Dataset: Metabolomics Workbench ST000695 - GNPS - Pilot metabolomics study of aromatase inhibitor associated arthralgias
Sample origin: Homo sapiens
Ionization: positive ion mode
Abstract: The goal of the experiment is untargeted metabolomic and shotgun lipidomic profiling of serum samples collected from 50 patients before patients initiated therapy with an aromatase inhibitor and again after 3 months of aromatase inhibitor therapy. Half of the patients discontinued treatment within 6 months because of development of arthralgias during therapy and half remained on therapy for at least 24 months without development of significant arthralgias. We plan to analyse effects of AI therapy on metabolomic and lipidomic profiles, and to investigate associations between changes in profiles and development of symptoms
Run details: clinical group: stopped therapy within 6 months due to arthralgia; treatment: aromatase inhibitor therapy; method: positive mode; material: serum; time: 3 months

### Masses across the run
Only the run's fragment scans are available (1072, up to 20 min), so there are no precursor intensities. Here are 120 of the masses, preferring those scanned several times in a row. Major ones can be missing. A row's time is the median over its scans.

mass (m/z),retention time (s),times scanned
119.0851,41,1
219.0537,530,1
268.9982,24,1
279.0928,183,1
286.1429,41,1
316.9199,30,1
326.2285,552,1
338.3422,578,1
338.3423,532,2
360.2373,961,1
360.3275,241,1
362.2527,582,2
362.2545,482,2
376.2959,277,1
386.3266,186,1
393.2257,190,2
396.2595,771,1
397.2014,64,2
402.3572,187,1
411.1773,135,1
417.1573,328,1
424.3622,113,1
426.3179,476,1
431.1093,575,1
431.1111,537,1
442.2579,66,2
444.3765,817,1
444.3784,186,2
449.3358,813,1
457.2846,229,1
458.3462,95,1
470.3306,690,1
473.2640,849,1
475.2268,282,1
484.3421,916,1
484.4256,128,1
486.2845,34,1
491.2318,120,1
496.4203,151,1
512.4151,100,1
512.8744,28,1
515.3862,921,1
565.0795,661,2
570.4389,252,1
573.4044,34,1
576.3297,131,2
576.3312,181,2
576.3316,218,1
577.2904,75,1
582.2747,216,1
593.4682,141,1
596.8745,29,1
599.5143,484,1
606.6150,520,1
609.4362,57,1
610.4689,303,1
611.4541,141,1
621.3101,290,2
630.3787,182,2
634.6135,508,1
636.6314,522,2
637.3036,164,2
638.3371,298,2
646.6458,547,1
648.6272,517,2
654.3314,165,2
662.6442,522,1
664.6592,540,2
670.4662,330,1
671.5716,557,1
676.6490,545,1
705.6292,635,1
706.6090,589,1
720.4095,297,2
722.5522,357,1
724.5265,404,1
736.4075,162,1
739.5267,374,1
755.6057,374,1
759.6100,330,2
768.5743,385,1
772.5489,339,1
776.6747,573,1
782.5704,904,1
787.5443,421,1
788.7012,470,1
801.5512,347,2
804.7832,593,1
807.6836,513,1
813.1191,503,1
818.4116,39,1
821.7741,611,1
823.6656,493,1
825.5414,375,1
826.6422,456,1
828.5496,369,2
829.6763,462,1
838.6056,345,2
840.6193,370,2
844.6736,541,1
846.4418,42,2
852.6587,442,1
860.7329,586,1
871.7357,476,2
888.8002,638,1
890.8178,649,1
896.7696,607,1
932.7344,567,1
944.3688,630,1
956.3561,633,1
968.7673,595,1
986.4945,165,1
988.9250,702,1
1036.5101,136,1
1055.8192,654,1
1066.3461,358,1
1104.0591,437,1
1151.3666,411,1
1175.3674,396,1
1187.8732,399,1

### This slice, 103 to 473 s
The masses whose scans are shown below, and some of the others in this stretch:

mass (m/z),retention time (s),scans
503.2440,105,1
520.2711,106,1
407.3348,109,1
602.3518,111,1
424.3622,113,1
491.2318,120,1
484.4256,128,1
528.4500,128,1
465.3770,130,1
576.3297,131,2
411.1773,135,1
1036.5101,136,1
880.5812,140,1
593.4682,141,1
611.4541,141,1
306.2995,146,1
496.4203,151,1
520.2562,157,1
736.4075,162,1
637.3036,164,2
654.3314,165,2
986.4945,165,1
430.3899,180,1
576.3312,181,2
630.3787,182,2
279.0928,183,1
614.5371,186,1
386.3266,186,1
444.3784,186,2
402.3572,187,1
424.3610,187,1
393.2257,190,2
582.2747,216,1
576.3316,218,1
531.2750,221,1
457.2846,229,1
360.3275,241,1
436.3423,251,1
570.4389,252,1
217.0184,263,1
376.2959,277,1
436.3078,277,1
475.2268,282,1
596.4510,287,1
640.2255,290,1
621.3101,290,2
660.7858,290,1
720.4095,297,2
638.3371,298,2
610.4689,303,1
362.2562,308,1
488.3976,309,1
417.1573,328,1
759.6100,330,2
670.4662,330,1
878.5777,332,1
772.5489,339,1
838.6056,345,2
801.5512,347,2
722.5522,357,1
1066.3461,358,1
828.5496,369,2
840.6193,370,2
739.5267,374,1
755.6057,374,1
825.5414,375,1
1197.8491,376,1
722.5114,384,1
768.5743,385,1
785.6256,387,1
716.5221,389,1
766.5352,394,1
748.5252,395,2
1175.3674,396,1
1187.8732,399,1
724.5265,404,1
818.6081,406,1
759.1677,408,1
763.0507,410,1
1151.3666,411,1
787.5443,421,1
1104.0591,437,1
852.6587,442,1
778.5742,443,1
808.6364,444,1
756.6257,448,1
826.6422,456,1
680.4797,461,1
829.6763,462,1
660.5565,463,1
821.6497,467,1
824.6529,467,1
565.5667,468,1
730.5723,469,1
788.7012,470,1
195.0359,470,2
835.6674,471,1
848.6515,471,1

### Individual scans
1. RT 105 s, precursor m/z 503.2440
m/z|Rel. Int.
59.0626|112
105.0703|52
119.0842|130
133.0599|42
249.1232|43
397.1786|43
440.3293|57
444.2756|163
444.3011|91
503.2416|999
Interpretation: By mass alone: 105.0703 C8H9+. No formula scored well. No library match.

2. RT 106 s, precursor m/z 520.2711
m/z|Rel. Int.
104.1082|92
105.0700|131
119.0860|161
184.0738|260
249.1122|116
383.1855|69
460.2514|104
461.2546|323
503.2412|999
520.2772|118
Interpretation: Tentative composition C31H38NO6+.
Peak assignments:
503.2412: C31H35O6+
461.2546: C29H35NO4+•
460.2514: C29H34NO4+
383.1855: C23H27O5+
249.1122: C14H17O4+
119.0860: C9H11+
105.0700: C8H9+

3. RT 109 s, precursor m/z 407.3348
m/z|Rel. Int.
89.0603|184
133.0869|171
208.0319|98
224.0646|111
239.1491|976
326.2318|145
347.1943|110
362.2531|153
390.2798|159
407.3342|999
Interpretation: By mass alone: 133.0869 C6H13O3+, 89.0603 C4H9O2+. Tentative formulas, best first: C22H47O6+ 0.16. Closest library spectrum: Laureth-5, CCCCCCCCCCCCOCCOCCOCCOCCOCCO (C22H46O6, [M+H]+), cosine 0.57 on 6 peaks; too weak to name it.

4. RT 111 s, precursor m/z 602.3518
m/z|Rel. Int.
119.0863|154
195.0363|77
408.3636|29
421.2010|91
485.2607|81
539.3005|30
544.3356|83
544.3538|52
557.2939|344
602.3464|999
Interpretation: Mass differences fit C2H7N to 557.2939. By mass alone: 119.0863 C9H11+. No formula scored well. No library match.

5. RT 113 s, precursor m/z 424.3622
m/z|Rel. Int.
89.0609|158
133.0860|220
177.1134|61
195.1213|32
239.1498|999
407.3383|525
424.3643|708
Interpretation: Likely Laureth-5, CCCCCCCCCCCCOCCOCCOCCOCCOCCO or a close isomer (C22H46O6, [M+NH4]+). Class: Organooxygen compounds.
Peak assignments:
424.3643: C22H50NO6+ (precursor)
407.3383: C22H47O6+
239.1498: C10H23O6+

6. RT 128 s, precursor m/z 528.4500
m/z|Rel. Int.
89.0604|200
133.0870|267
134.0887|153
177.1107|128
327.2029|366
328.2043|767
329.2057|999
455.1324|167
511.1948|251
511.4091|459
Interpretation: By mass alone: 133.0870 C6H13O3+, 89.0604 C4H9O2+. No formula scored well. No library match.

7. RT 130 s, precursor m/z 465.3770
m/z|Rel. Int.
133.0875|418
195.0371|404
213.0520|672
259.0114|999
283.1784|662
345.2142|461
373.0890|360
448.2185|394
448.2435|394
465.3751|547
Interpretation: Tentative composition C25H53O7+. This ion alone may not settle the call.

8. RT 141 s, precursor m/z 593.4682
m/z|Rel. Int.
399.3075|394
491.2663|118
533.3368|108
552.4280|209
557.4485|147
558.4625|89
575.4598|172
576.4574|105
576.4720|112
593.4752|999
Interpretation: Mass differences fit H2O to 575.4598, 2 H2O to 557.4485. No formula scored well. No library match.

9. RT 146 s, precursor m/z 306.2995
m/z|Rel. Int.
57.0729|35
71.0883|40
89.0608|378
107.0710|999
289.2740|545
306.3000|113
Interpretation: Ion C17H40NO3+, likely [M+NH4]+ of C17H36O3; structure open. Class: Organooxygen compounds.
Chance of each structure for C17H36O3 [M+NH4]+:
2-(2-tridecoxyethoxy)ethanol, CCCCCCCCCCCCCOCCOCCO (44%)
2-[2-(11-methyldodecoxy)ethoxy]ethanol, CC(C)CCCCCCCCCCOCCOCCO (3%)
not listed (53%)
Peak assignments:
306.3000: C17H40NO3+ (precursor)
289.2740: C17H37O3+
107.0710: C4H11O3+

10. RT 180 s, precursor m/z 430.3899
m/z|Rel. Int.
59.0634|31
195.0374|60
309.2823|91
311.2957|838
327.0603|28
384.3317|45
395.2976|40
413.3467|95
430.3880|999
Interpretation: Tentative formulas, best first: C25H52NO4+ 0.12. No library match.

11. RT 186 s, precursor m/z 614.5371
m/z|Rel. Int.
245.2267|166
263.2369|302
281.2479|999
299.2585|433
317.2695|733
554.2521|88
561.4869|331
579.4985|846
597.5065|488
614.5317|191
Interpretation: Ion C36H72NO6+, likely [M+NH4]+ of C36H68O6; structure open.
Peak assignments:
614.5317: C36H72NO6+ (precursor)
597.5065: C36H69O6+
579.4985: C36H67O5+
561.4869: C36H65O4+
317.2695: C18H37O4+
299.2585: C18H35O3+
281.2479: C18H33O2+
263.2369: C18H31O+
245.2267: C18H29+

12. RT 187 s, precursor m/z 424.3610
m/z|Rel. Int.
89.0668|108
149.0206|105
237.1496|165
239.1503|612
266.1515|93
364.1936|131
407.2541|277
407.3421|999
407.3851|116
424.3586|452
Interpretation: Tentative composition C22H50NO6+.

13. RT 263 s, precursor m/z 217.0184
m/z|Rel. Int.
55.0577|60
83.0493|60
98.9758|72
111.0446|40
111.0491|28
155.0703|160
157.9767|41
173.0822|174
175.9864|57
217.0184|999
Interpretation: By mass alone: 111.0446 C6H7O2+. No formula scored well. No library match.

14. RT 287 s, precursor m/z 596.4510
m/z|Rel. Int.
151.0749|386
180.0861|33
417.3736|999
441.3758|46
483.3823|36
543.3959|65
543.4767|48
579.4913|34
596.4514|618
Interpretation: Ion C34H62NO7+, likely [M+NH4]+ of C34H58O7; structure open. Class: Prenol lipids.
Chance of each structure for C34H58O7 [M+NH4]+:
Cc1c(OC2OC(CO)C(O)C(O)C2O)cc2c(c1C)OC(C)(CCCC(C)CCCC(C)CCCC(C)C)CC2 (in silico) (8%)
Cc1c(C)c2c(c(C3OC(CO)C(O)C(O)C3O)c1O)CCC(C)(CCCC(C)CCCC(C)CCCC(C)C)O2 (5%)
not listed (87%)
Peak assignments:
596.4514: C34H62NO7+ (precursor)
417.3736: C28H49O2+
151.0749: C9H11O2+

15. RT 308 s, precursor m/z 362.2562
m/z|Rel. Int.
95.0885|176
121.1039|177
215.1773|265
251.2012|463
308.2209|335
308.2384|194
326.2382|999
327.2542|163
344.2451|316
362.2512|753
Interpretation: Mass differences fit H2O to 344.2451. No formula scored well. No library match.

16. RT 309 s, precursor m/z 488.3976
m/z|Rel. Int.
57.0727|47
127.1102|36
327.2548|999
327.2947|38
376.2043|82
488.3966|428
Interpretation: Tentative composition C27H54NO6+.
Peak assignments:
488.3966: C27H54NO6+ (precursor)
327.2548: C19H35O4+

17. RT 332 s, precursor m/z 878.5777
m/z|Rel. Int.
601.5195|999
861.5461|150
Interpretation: Fragments are those of a phosphatidylinositol. Mass fits PI 36:3, C45H81O13P, as [M+NH4]+.
Peak assignments:
861.5461: C45H82O13P+
601.5195: C39H69O4+

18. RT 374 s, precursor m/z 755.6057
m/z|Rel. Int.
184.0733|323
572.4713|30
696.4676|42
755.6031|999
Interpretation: Lipid SM 38:3;O2 (C43H83N2O6P, [M+H]+); chains and positions are not fixed.
Peak assignments:
755.6031: C43H84N2O6P+ (precursor)
184.0733: C5H15NO4P+

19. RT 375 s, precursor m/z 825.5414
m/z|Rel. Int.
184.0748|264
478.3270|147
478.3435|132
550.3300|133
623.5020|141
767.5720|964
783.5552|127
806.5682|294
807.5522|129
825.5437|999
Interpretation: Tentative composition C47H79NaO8P+. This ion alone may not settle the call.

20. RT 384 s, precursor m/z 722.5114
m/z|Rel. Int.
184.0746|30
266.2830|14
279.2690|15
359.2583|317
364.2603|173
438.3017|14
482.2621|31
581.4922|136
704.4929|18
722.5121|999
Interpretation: The ion is C41H73NO7P+. Class: Glycerophospholipids.
Peak assignments:
722.5121: C41H73NO7P+ (precursor)
438.3017: C21H45NO6P+
364.2603: C18H39NO4P+
359.2583: C23H35O3+
279.2690: C19H35O+
184.0746: C5H15NO4P+

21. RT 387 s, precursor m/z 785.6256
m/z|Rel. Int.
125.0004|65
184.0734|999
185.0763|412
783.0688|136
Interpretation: Tentative composition C45H87NO7P+.

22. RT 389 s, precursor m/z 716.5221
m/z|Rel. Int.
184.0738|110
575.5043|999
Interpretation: The ion is C39H75NO8P+. Class: Glycerophospholipids.
Peak assignments:
575.5043: C37H67O4+
184.0738: C5H15NO4P+

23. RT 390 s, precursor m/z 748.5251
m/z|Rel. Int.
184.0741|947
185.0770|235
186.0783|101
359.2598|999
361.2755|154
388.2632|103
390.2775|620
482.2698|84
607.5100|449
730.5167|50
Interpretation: The ion is C43H75NO7P+. Class: Glycerophospholipids.
Peak assignments:
730.5167: C43H73NO6P+
607.5100: C41H67O3+
482.2698: C25H41NO6P+
390.2775: C20H41NO4P+
361.2755: C23H37O3+
359.2598: C23H35O3+
184.0741: C5H15NO4P+

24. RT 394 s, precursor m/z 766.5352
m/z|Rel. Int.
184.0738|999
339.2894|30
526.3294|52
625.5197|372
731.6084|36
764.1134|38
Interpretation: The ion is C43H77NO8P+. Class: Glycerophospholipids.
Peak assignments:
625.5197: C41H69O4+
526.3294: C28H49NO6P+
184.0738: C5H15NO4P+

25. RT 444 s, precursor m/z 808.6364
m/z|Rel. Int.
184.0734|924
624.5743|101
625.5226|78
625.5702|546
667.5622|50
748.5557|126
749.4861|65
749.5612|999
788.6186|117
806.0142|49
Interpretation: Tentative composition C45H89N2NaO6P+. What was isolated is the M+1 isotope of that ion.

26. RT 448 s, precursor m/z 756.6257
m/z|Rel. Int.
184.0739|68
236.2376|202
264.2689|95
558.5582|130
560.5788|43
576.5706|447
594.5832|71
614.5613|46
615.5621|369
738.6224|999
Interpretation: Tentative formulas, best first: C44H87NO6P+ 0.81. If C44H87NO6P+: assigned product ions: 738.6224 C44H85NO5P+, 614.5613 C37H77NO3P+, 594.5832 C38H76NO3+, 576.5706 C38H74NO2+, 560.5788 C38H74NO+, 264.2689 C18H34N+, 236.2376 C16H30N+, 184.0739 C5H15NO4P+. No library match.

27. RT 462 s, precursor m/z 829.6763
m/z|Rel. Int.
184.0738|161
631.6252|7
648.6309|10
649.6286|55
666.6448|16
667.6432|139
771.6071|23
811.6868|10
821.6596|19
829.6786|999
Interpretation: Tentatively the lipid SM 42:2;O3 (C47H93N2O7P, [M+H]+).
Peak assignments:
829.6786: C47H94N2O7P+ (precursor)
771.6071: C43H84N2O7P+
667.6432: C46H83O2+
648.6309: C42H82NO3+
184.0738: C5H15NO4P+

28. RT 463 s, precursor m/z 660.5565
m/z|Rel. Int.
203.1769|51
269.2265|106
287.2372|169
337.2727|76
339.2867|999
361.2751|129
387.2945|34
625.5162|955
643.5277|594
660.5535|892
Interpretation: The ion is C39H75NNaO5+. This ion alone may not settle the call.
Peak assignments:
660.5535: C39H75NNaO5+ (precursor)
643.5277: C39H72NaO5+
361.2751: C23H37O3+
339.2867: C19H40NaO3+
287.2372: C20H31O+
269.2265: C20H29+

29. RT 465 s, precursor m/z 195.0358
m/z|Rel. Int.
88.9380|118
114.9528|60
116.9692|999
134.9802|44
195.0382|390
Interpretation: Reads as inorganic or metal-containing ion.

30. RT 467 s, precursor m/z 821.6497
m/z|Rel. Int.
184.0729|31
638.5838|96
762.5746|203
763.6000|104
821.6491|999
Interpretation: Probably SM 41:2;O2, C46H91N2O6P, as [M+Na]+.
Peak assignments:
821.6491: C46H91N2NaO6P+ (precursor)
763.6000: C44H85NaO6P+
762.5746: C43H82NNaO6P+

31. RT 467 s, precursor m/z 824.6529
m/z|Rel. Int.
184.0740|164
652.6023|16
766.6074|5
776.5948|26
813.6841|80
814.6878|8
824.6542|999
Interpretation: ether phosphatidylcholine; PC O-40:4; C48H90NO7P; [M+H]+. Sum composition; the individual chains are not resolved.
Peak assignments:
824.6542: C48H91NO7P+ (precursor)
776.5948: C46H83NO6P+
652.6023: C44H78NO2+
184.0740: C5H15NO4P+

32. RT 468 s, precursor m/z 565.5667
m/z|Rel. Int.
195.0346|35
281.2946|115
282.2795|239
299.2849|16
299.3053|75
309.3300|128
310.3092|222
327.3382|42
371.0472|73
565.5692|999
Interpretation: Likely N-[2-(hexadecanoylamino)ethyl]octadecanamide, CCCCCCCCCCCCCCCCCC(=O)NCCNC(=O)CCCCCCCCCCCCCCC or a close isomer (C36H72N2O2, [M+H]+).
Peak assignments:
565.5692: C36H73N2O2+ (precursor)
327.3382: C20H43N2O+
310.3092: C20H40NO+
299.3053: C18H39N2O+
282.2795: C18H36NO+
281.2946: C18H37N2+

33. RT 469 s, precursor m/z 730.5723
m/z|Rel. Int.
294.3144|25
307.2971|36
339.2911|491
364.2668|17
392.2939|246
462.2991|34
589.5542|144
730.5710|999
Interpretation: Tentatively the lipid PE O-36:2 (C41H80NO7P, [M+H]+).
Peak assignments:
730.5710: C41H81NO7P+ (precursor)
589.5542: C39H73O3+
462.2991: C23H45NO6P+
339.2911: C21H39O3+
294.3144: C20H40N+

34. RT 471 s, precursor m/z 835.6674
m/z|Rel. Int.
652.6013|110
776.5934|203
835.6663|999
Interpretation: Lipid SM 42:2;O2 (C47H93N2O6P, [M+Na]+); chains and positions are not fixed.
Peak assignments:
835.6663: C47H93N2NaO6P+ (precursor)
776.5934: C44H84NNaO6P+

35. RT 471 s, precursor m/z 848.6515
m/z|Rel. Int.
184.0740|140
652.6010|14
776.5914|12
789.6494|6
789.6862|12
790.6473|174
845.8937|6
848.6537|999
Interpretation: [M+H]+ of PC O-42:6, C50H90NO7P (rule-based lipid annotation).
Peak assignments:
848.6537: C50H91NO7P+ (precursor)
790.6473: C48H89NO5P+
184.0740: C5H15NO4P+

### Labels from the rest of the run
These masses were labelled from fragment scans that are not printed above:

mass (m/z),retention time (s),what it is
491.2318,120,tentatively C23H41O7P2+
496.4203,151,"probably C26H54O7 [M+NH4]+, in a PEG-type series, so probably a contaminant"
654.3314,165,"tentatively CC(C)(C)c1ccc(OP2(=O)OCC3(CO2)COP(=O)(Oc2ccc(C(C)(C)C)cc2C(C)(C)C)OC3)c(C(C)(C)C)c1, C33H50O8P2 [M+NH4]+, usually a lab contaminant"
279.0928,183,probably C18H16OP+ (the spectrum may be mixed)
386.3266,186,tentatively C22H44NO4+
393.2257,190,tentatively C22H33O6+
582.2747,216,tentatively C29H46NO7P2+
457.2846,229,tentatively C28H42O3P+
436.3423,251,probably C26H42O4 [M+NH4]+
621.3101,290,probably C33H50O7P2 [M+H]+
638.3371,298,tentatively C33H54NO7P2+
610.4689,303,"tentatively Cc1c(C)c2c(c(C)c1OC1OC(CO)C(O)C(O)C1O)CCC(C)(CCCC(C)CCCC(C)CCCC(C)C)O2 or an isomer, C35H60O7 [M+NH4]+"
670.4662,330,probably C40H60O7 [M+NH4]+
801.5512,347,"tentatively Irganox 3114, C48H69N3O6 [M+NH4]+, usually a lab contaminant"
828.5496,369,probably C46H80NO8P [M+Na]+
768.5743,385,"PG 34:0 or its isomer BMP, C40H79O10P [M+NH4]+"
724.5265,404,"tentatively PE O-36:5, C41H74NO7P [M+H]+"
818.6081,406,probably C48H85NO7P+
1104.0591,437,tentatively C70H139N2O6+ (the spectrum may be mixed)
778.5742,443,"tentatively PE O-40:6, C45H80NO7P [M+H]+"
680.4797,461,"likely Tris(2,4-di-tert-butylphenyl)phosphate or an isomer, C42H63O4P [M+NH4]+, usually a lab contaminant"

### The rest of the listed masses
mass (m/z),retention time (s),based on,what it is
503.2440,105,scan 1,unknown
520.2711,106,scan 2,tentatively C31H38NO6+
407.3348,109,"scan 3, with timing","probably [M+H]+ of the molecule that gives 424.3622 (likely Laureth-5 or an isomer), usually a lab contaminant"
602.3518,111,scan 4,unknown
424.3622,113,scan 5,"likely Laureth-5 or an isomer, C22H46O6 [M+NH4]+, usually a lab contaminant"
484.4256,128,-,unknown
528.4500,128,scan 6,unknown
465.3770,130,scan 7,tentatively C25H53O7+
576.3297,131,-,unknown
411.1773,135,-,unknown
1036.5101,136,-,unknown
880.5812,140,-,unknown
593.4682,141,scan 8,unknown
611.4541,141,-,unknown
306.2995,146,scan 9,probably C17H36O3 [M+NH4]+
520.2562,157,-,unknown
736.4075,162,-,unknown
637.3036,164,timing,"probably [M+H]+ of the molecule that gives 654.3314 (C33H50O8P2), usually a lab contaminant"
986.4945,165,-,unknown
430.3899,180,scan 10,unknown
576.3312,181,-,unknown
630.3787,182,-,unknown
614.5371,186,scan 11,probably C36H68O6 [M+NH4]+
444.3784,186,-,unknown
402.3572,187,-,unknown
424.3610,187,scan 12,tentatively C22H50NO6+
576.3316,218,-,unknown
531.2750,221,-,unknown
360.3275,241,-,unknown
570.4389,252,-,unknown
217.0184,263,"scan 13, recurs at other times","unknown (perhaps background, or a peak's tail)"
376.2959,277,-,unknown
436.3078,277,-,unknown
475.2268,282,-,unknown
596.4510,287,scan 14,probably C34H58O7 [M+NH4]+
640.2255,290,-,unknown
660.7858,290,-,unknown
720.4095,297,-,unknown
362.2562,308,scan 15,unknown
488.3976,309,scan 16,tentatively C27H54NO6+
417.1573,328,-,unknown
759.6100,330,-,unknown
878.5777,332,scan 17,"PI 36:3, C45H81O13P [M+NH4]+"
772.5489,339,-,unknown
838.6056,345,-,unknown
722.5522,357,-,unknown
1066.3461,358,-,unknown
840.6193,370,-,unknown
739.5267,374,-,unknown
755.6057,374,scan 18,"SM 38:3;O2, C43H83N2O6P [M+H]+"
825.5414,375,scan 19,tentatively C47H79NaO8P+
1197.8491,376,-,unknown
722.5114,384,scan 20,C41H73NO7P+
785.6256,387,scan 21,perhaps an isotope peak of C45H87NO7P+
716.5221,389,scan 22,C39H75NO8P+
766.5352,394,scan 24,C43H77NO8P+
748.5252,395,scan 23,C43H75NO7P+
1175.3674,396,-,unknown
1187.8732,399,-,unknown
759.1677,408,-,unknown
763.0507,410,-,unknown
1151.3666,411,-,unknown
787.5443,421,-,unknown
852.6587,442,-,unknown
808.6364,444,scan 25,perhaps an isotope peak of C45H89N2NaO6P+
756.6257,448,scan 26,unknown
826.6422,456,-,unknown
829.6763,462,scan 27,"tentatively SM 42:2;O3, C47H93N2O7P [M+H]+"
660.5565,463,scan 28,probably C39H75NNaO5+
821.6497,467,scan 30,"likely SM 41:2;O2, C46H91N2O6P [M+Na]+"
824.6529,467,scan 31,"PC O-40:4, C48H90NO7P [M+H]+"
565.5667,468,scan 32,"likely N-[2-(hexadecanoylamino)ethyl]octadecanamide or an isomer, C36H72N2O2 [M+H]+, usually a lab contaminant"
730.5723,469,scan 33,"tentatively PE O-36:2, C41H80NO7P [M+H]+"
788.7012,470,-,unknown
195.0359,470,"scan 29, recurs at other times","probably an inorganic or metal-containing ion (perhaps background, or a peak's tail)"
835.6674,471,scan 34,"SM 42:2;O2, C47H93N2O6P [M+Na]+"
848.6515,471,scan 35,"PC O-42:6, C50H90NO7P [M+H]+"

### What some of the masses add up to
- At 113 s, 2 masses probably come from one molecule, likely Laureth-5 or an isomer (C22H46O6), usually a lab contaminant: 424.3622 [M+NH4]+ and 407.3348 [M+H]+.
- At 165 s, 2 masses probably come from one molecule, tentatively CC(C)(C)c1ccc(OP2(=O)OCC3(CO2)COP(=O)(Oc2ccc(C(C)(C)C)cc2C(C)(C)C)OC3)c(C(C)(C)C)c1 (C33H50O8P2), usually a lab contaminant: 654.3314 [M+NH4]+ and 637.3036 [M+H]+.